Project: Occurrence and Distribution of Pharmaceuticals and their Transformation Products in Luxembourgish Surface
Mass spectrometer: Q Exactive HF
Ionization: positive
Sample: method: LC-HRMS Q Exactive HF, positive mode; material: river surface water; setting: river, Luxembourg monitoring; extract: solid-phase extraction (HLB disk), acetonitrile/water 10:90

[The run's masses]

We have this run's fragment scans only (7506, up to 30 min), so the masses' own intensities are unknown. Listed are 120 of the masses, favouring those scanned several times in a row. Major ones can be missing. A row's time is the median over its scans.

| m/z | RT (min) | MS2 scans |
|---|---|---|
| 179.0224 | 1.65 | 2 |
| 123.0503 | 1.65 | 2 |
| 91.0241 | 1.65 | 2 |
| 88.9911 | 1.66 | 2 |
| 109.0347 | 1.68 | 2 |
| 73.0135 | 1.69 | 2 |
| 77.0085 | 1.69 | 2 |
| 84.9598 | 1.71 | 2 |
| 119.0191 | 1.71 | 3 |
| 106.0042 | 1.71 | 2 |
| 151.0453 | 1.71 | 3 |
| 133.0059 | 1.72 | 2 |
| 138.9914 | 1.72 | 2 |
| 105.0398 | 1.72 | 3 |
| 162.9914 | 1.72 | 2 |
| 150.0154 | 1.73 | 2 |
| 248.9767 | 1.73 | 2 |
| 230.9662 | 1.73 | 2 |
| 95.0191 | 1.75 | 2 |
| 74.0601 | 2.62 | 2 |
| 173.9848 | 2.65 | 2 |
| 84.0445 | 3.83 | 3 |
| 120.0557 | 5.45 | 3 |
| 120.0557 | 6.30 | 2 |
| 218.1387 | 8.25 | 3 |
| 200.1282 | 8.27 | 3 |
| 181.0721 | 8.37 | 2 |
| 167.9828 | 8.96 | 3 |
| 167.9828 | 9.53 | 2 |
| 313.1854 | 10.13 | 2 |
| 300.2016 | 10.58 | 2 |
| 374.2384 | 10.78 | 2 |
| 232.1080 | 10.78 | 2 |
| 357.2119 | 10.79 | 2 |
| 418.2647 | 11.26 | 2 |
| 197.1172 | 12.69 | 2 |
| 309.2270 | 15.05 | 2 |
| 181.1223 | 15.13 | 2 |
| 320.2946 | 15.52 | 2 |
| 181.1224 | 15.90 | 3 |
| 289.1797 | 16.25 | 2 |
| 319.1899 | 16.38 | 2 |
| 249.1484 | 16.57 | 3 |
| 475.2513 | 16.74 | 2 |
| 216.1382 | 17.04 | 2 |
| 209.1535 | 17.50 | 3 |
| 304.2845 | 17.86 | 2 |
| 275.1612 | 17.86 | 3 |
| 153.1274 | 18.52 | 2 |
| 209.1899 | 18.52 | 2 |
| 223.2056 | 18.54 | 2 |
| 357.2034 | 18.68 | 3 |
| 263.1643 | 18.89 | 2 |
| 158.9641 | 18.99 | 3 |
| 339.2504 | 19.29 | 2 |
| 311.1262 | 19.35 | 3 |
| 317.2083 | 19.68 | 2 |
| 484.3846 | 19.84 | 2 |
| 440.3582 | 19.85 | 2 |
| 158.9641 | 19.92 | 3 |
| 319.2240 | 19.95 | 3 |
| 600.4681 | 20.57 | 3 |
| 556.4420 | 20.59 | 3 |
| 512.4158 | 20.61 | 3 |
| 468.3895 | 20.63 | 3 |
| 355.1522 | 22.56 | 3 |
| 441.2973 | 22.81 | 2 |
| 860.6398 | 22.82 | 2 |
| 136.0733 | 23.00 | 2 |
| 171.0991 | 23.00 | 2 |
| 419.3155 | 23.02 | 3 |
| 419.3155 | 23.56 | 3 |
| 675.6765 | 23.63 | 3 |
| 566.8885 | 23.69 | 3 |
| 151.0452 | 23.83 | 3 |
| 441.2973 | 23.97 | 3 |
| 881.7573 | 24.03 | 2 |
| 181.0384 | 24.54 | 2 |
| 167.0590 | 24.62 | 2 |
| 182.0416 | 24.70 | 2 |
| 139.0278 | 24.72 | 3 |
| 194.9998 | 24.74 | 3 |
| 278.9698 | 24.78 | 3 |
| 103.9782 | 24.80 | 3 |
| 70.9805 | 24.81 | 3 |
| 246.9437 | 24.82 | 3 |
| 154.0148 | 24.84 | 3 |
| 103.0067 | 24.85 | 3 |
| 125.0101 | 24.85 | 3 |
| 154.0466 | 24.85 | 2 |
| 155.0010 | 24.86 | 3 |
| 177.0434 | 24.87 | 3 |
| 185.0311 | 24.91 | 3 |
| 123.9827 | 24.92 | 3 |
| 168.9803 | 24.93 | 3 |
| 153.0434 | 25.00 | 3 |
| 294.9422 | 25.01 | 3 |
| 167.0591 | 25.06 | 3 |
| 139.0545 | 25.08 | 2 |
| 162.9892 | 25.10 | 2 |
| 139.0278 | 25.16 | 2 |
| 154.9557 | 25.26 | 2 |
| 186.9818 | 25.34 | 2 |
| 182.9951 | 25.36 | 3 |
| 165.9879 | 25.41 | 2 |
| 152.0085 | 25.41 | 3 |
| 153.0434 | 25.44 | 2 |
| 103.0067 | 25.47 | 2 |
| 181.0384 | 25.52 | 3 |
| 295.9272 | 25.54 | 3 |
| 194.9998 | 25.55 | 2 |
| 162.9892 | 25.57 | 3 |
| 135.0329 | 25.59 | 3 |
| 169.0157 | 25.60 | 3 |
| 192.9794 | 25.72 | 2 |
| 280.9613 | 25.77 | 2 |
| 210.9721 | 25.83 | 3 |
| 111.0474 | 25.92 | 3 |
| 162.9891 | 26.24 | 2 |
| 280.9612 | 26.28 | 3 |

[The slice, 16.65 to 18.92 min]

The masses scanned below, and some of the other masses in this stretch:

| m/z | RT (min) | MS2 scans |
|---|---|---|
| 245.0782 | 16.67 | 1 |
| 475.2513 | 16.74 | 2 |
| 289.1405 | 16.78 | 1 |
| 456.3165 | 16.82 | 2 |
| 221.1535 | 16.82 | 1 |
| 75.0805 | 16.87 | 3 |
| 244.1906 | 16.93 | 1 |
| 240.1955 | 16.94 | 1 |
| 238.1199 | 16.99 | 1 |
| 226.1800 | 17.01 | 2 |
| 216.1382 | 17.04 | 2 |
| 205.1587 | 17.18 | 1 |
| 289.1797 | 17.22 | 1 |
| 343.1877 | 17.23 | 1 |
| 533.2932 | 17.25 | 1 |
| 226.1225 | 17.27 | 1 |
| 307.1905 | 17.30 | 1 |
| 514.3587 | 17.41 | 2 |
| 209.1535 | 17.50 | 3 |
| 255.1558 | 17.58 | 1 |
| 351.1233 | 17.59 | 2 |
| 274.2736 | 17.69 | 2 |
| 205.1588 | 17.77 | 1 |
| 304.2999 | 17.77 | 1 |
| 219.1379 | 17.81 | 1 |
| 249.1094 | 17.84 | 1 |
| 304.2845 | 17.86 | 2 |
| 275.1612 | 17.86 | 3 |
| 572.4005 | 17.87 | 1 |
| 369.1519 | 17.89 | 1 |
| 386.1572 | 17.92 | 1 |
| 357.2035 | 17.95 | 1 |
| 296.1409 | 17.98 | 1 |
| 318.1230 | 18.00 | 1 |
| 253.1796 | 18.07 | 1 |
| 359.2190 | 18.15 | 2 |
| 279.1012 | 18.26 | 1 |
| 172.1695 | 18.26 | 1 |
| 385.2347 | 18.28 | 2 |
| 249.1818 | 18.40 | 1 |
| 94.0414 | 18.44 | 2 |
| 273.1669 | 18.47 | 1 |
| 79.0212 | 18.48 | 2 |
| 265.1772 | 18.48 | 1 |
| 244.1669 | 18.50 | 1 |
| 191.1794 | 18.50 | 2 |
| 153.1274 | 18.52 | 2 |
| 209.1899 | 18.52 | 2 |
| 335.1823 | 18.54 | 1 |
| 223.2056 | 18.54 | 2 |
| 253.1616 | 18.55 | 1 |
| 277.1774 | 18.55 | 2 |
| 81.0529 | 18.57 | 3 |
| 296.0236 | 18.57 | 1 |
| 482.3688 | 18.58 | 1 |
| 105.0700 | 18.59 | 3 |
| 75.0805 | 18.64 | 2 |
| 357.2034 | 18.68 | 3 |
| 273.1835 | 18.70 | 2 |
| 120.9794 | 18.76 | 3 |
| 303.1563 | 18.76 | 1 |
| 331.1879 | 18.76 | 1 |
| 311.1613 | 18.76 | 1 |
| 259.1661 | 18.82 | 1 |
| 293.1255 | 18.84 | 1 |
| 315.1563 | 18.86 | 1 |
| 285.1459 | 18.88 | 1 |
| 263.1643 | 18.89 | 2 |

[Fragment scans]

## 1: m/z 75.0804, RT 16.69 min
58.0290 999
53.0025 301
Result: C4H11O+; most likely C4H10O as [M+H]+. No structure assigned.

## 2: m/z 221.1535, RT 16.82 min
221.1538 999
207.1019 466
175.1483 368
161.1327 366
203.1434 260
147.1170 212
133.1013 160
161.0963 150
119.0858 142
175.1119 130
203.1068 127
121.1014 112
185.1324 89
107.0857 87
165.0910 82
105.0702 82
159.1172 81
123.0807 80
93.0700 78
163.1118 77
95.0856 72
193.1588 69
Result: Ion formula C14H21O2+; adduct and structure open.
Assigned peaks:
221.1538 precursor
203.1434 C14H19O+ loss of H2O
193.1588 C13H21O+ loss of CO
185.1324 C14H17+ loss of 2 H2O
175.1483 C13H19+ loss of CH2O2
175.1119 C12H15O+ loss of C2H6O
165.0910 C10H13O2+ loss of C4H8
163.1118 C11H15O+ loss of C3H6O
161.1327 C12H17+ loss of C2H4O2
161.0963 C11H13O+ loss of C3H8O
159.1172 C12H15+ loss of C2H6O2
147.1170 C11H15+ loss of C3H6O2
133.1013 C10H13+ loss of C4H8O2
123.0807 C8H11O+ loss of C6H10O
121.1014 C9H13+
119.0858 C9H11+
107.0857 C8H11+
105.0702 C8H9+
95.0856 C7H11+
93.0700 C7H9+

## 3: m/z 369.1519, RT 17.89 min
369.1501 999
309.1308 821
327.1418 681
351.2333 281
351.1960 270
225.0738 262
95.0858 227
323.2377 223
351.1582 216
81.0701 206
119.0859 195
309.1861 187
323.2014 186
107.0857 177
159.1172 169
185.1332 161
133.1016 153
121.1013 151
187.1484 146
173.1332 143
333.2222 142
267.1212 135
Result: Ion formula probably C16H26NaO8+.
Assigned peaks:
369.1501 precursor
327.1418 C14H24NaO7+ loss of C2H2O
309.1308 C14H22NaO6+ loss of C2H4O2
267.1212 C12H20NaO5+
225.0738 C9H14NaO5+
187.1484 C14H19+
185.1332 C14H17+
173.1332 C13H17+
159.1172 C12H15+
133.1016 C10H13+
121.1013 C9H13+
119.0859 C9H11+
107.0857 C8H11+
95.0858 C7H11+
81.0701 C6H9+

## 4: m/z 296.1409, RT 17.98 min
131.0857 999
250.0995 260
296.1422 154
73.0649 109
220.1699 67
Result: Level 2: Pethoxamid | C16H22ClNO2 | [M+H]+ | N(CCOCC)(C(=O)CCl)C(=C(C)C)c1ccccc1.
Assigned peaks:
296.1422 precursor
250.0995 C14H17ClNO+ loss of C2H6O
220.1699 C14H22NO+ loss of C2HClO
131.0857 C10H11+
73.0649 C4H9O+

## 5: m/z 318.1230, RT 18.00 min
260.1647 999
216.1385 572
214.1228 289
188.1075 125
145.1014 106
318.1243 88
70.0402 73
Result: Comes out with scan 4, and the two masses fit one molecule, C16H22ClNO2, as [M+H]+ there and [M+Na]+ here. [M+Na]+ of C16H22ClNO2, probably Pethoxamid, CCOCCN(C(=O)CCl)C(=C(C)C)c1ccccc1.
Assigned peaks:
318.1243 precursor
260.1647 C16H22NO2+ loss of ClNa
216.1385 C14H18NO+
214.1228 C14H16NO+
188.1075 C12H14NO+
145.1014 C11H13+
Structure candidates for C16H22ClNO2 [M+Na]+, most likely first:
77% Pethoxamid, CCOCCN(C(=O)CCl)C(=C(C)C)c1ccccc1
23% other

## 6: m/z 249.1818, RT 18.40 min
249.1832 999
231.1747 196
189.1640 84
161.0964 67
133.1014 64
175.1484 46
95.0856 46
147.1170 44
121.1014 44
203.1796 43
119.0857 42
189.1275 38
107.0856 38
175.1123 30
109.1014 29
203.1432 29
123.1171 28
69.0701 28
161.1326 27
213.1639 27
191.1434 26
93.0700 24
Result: Small ions: 123.1171 C9H15+, 109.1014 C8H13+, 95.0856 C7H11+, 69.0701 C5H9+.

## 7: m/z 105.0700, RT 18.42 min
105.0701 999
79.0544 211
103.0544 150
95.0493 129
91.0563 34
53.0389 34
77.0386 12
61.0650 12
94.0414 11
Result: Ion formula C8H9+; adduct and structure open.

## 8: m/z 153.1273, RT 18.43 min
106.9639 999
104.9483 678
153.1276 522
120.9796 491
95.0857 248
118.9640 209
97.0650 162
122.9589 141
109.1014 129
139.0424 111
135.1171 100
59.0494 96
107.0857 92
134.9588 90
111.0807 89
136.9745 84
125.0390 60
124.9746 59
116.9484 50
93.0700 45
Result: Ion formula C10H17O+; adduct and structure open. Much of the strong signal is not assigned to this ion.

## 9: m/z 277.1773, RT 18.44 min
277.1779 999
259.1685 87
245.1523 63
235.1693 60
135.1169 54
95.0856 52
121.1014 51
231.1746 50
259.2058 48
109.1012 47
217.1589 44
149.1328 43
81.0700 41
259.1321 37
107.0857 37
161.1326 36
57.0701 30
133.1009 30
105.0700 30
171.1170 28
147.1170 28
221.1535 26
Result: Ion formula probably C15H26NaO3+.
Assigned peaks:
277.1779 precursor
259.1685 C15H24NaO2+ loss of H2O
245.1523 C14H22NaO2+ loss of CH4O
235.1693 C15H23O2+
221.1535 C14H21O2+
217.1589 C15H21O+
171.1170 C13H15+
161.1326 C12H17+
149.1328 C11H17+
147.1170 C11H15+
135.1169 C10H15+
133.1009 C10H13+
121.1014 C9H13+
109.1012 C8H13+
107.0857 C8H11+
105.0700 C8H9+
95.0856 C7H11+
81.0700 C6H9+
57.0701 C4H9+

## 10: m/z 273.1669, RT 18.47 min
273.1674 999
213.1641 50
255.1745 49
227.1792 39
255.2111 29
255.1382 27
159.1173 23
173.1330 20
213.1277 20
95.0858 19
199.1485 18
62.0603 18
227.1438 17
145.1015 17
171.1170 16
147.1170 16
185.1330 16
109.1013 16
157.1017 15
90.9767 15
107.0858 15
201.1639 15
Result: Small ions: 173.1330 C13H17+, 171.1170 C13H15+, 159.1173 C12H15+, 157.1017 C12H13+, 147.1170 C11H15+, 145.1015 C11H13+, 109.1013 C8H13+, 107.0858 C8H11+, 95.0858 C7H11+, 62.0603 C2H8NO+.

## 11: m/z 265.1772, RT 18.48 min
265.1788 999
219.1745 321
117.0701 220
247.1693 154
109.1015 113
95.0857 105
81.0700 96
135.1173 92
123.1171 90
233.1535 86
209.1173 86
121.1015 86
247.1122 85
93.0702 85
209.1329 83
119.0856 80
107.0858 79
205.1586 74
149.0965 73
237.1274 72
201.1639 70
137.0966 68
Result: Ion formula probably C14H26NaO3+. Another ion of the same compound would help confirm this.
Assigned peaks:
265.1788 precursor
205.1586 C14H21O+
137.0966 C9H13O+
135.1173 C10H15+
123.1171 C9H15+
121.1015 C9H13+
119.0856 C9H11+
117.0701 C9H9+
109.1015 C8H13+
107.0858 C8H11+
95.0857 C7H11+
93.0702 C7H9+
81.0700 C6H9+

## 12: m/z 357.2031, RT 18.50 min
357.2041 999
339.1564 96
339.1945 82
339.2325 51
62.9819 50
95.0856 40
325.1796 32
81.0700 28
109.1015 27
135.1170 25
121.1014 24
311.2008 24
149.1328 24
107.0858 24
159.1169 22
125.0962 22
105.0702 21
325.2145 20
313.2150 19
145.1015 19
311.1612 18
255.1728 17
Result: C20H30NaO4+; most likely C20H30O4 as [M+Na]+. No structure assigned.
Assigned peaks:
357.2041 precursor
339.1945 C20H28NaO3+ loss of H2O
325.1796 C19H26NaO3+ loss of CH4O
313.2150 C19H30NaO2+ loss of CO2
311.1612 C18H24NaO3+ loss of C2H6O
255.1728 C16H24NaO+
159.1169 C12H15+
149.1328 C11H17+
145.1015 C11H13+
135.1170 C10H15+
125.0962 C8H13O+
121.1014 C9H13+
109.1015 C8H13+
107.0858 C8H11+
105.0702 C8H9+
95.0856 C7H11+
81.0700 C6H9+

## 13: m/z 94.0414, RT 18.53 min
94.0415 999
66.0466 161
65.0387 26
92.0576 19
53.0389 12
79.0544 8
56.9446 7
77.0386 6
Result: Mass differences fit CO to 66.0466. Small ions: 65.0387 C5H5+, 53.0389 C4H5+.

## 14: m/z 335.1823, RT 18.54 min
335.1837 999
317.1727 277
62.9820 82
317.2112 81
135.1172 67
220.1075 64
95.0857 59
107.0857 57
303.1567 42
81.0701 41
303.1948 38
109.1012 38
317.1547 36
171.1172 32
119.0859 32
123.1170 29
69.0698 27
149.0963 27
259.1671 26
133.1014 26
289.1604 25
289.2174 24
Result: Ion formula probably C17H28NaO5+.
Assigned peaks:
335.1837 precursor
317.1727 C17H26NaO4+ loss of H2O
303.1567 C16H24NaO4+ loss of CH4O
259.1671 C15H24NaO2+ loss of C2H4O3
171.1172 C13H15+
149.0963 C10H13O+
135.1172 C10H15+
133.1014 C10H13+
123.1170 C9H15+
119.0859 C9H11+
109.1012 C8H13+
107.0857 C8H11+
95.0857 C7H11+
81.0701 C6H9+
69.0698 C5H9+

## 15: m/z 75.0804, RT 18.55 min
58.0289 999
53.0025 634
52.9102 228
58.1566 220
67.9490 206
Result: C4H11O+; most likely C4H10O as [M+H]+. No structure assigned.

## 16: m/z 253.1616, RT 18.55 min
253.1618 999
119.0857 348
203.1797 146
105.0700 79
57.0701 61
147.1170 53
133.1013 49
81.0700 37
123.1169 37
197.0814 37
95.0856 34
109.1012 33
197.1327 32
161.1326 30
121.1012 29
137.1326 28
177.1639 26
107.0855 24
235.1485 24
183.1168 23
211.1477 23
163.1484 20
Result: Ion formula probably C15H25OS+. A better scan would help confirm this.
Assigned peaks:
253.1618 precursor
203.1797 C15H23+ loss of H2OS
177.1639 C13H21+ loss of C2H4OS
163.1484 C12H19+ loss of C3H6OS
161.1326 C12H17+ loss of C3H8OS
147.1170 C11H15+
137.1326 C10H17+
133.1013 C10H13+
123.1169 C9H15+
121.1012 C9H13+
119.0857 C9H11+
109.1012 C8H13+
107.0855 C8H11+
105.0700 C8H9+
95.0856 C7H11+
81.0700 C6H9+
57.0701 C4H9+

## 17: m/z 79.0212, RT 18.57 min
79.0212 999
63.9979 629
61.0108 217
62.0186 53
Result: C2H6OS, seen as [M+H]+; assigned to Dimethyl sulfoxide, C[S+](C)[O-].
Assigned peaks:
79.0212 precursor
61.0108 C2H5S+ loss of H2O
Structure candidates for C2H6OS [M+H]+, most likely first:
90% Dimethyl sulfoxide, C[S+](C)[O-]
10% other

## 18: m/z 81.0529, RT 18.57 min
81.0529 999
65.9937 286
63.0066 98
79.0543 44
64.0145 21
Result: Ion formula probably C5H6N+. The selected precursor is its M+1 isotope peak.

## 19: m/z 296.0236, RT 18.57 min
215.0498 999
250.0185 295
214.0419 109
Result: [M+H]+ of C14H11Cl2NO2, probably Diclofenac, O=C(O)Cc1ccccc1Nc1c(Cl)cccc1Cl.
Assigned peaks:
250.0185 C13H10Cl2N+ loss of CH2O2
215.0498 C13H10ClN+•
214.0419 C13H9ClN+ loss of CH3ClO2
Structure candidates for C14H11Cl2NO2 [M+H]+, most likely first:
80% Diclofenac, O=C(O)Cc1ccccc1Nc1c(Cl)cccc1Cl
5% 2-[3-amino-2-(2,6-dichlorophenyl)phenyl]acetic acid, Nc1cccc(CC(=O)O)c1-c1c(Cl)cccc1Cl
15% other

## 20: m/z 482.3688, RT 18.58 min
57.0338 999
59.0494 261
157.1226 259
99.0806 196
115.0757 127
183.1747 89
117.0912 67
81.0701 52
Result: C24H52NO8+; most likely C24H48O8 as [M+NH4]+. No structure assigned.
Assigned peaks:
183.1747 C12H23O+
157.1226 C9H17O2+
117.0912 C6H13O2+
115.0757 C6H11O2+
99.0806 C6H11O+
81.0701 C6H9+
59.0494 C3H7O+
57.0338 C3H5O+
Structure candidates for C24H48O8 [M+NH4]+, most likely first:
22% C=CCOCC(C)OCC(C)OCC(C)OCC(C)OCC(C)OCC(C)OCC(C)O (in silico)
78% other

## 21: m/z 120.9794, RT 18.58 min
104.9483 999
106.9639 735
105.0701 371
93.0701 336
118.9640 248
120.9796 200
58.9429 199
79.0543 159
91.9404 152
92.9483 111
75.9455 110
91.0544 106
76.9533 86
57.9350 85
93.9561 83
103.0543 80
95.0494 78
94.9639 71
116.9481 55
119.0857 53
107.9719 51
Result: Reads as inorganic or metal-containing ion.

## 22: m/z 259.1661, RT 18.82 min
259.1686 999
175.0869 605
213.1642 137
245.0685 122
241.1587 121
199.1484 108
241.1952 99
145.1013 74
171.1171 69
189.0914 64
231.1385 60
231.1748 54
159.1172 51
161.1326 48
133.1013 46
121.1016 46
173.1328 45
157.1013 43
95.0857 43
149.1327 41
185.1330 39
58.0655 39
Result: Ion formula probably C15H24NaO2+. Another ion of the same compound would help confirm this.

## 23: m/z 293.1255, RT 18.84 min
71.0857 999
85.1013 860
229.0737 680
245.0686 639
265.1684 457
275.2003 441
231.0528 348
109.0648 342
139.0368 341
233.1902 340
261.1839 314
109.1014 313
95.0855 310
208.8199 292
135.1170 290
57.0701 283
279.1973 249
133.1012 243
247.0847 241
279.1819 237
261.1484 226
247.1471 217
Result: Mass differences fit C2H6O to 247.0847. Small ions: 135.1170 C10H15+, 133.1012 C10H13+, 109.1014 C8H13+, 109.0648 C7H9O+, 95.0855 C7H11+, 85.1013 C6H13+, 71.0857 C5H11+, 57.0701 C4H9+.

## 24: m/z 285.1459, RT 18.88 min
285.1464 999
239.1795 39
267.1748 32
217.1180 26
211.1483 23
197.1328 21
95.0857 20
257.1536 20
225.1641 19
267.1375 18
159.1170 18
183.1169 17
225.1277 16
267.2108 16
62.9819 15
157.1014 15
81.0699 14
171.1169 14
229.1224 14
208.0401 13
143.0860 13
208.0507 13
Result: Small ions: 171.1169 C13H15+, 159.1170 C12H15+, 157.1014 C12H13+, 143.0860 C11H11+, 95.0857 C7H11+, 81.0699 C6H9+.

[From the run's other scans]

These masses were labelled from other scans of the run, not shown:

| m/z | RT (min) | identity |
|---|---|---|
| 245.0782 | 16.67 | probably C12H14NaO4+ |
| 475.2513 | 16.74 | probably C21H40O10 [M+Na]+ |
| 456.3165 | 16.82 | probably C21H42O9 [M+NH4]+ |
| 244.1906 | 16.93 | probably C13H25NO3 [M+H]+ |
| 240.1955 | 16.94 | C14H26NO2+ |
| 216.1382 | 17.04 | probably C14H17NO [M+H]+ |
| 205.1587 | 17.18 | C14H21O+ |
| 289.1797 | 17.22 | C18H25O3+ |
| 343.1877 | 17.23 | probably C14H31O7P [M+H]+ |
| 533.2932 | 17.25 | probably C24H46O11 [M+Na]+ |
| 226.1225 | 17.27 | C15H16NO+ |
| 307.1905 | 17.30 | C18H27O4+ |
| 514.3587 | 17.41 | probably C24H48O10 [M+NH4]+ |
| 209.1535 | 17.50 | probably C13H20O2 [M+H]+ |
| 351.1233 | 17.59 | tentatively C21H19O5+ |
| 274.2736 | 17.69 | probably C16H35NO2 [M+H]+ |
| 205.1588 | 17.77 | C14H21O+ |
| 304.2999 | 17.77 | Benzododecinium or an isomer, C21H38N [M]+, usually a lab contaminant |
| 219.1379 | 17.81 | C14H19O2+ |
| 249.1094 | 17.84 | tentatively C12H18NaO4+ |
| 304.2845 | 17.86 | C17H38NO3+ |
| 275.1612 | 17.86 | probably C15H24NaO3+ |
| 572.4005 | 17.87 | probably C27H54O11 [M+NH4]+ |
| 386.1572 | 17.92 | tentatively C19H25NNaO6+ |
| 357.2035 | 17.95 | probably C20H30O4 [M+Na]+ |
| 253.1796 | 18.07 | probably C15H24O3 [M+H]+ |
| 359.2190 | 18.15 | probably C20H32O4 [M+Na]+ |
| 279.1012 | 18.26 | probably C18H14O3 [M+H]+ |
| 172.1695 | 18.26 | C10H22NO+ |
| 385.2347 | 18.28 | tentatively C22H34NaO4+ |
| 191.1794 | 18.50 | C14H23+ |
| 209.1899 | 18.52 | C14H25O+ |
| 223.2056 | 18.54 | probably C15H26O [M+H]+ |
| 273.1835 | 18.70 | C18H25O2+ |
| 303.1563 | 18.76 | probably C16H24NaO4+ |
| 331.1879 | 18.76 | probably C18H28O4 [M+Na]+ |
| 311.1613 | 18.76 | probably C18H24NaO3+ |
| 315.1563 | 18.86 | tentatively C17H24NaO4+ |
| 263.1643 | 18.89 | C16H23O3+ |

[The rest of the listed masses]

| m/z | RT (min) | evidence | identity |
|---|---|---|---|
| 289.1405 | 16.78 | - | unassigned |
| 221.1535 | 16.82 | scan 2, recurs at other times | C14H21O2+ (perhaps background, or a peak's tail) |
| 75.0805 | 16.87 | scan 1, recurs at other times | probably C4H10O [M+H]+ (perhaps background, or a peak's tail) |
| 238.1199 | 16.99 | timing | probably [M+Na]+ of the molecule that gives 216.1382 (C14H17NO) |
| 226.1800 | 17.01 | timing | probably [M+H-H2O]+ of the molecule that gives 244.1906 (C13H25NO3) |
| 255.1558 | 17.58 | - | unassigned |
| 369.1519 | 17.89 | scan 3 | tentatively C16H26NaO8+ |
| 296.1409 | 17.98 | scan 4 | putatively Pethoxamid, C16H22ClNO2 [M+H]+ |
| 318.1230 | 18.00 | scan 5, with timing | probably [M+Na]+ of the molecule that gives 296.1409 (putatively Pethoxamid) |
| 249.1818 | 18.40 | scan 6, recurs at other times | unassigned (perhaps background, or a peak's tail) |
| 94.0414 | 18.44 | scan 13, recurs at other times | unassigned (perhaps background, or a peak's tail) |
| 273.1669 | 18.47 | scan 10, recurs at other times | unassigned (perhaps background, or a peak's tail) |
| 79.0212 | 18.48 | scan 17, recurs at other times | Dimethyl sulfoxide, C2H6OS [M+H]+, usually a lab contaminant (perhaps background, or a peak's tail) |
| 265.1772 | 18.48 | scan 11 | tentatively C14H26NaO3+ |
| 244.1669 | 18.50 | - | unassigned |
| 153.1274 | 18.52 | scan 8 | probably C10H17O+ (the spectrum may be mixed) |
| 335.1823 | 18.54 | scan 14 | tentatively C17H28NaO5+ |
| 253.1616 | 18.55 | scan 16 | tentatively C15H25OS+ |
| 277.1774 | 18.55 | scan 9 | tentatively C15H26NaO3+ |
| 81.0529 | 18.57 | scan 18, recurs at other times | perhaps an isotope peak of C5H6N+ (perhaps background, or a peak's tail) |
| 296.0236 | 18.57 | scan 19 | likely Diclofenac, C14H11Cl2NO2 [M+H]+ |
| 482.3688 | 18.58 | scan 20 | probably C24H48O8 [M+NH4]+ |
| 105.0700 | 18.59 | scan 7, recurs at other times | probably C8H9+ (perhaps background, or a peak's tail) |
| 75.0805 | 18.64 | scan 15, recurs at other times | probably C4H10O [M+H]+ (perhaps background, or a peak's tail) |
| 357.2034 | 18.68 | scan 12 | probably C20H30O4 [M+Na]+ |
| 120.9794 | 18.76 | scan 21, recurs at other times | probably an inorganic or metal-containing ion (perhaps background, or a peak's tail) |
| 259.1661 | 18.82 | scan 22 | tentatively C15H24NaO2+ |
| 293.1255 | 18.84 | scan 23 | unassigned |
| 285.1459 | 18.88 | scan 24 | unassigned |

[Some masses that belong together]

- At 16.93 min, 2 masses probably come from one molecule, C13H25NO3: 244.1906 [M+H]+ and 226.1800 [M+H-H2O]+.
- At 17.04 min, 2 masses probably come from one molecule, C14H17NO: 216.1382 [M+H]+ and 238.1199 [M+Na]+.
- At 17.98 min, 2 masses probably come from one molecule, putatively Pethoxamid (C16H22ClNO2): 296.1409 [M+H]+ and 318.1230 [M+Na]+.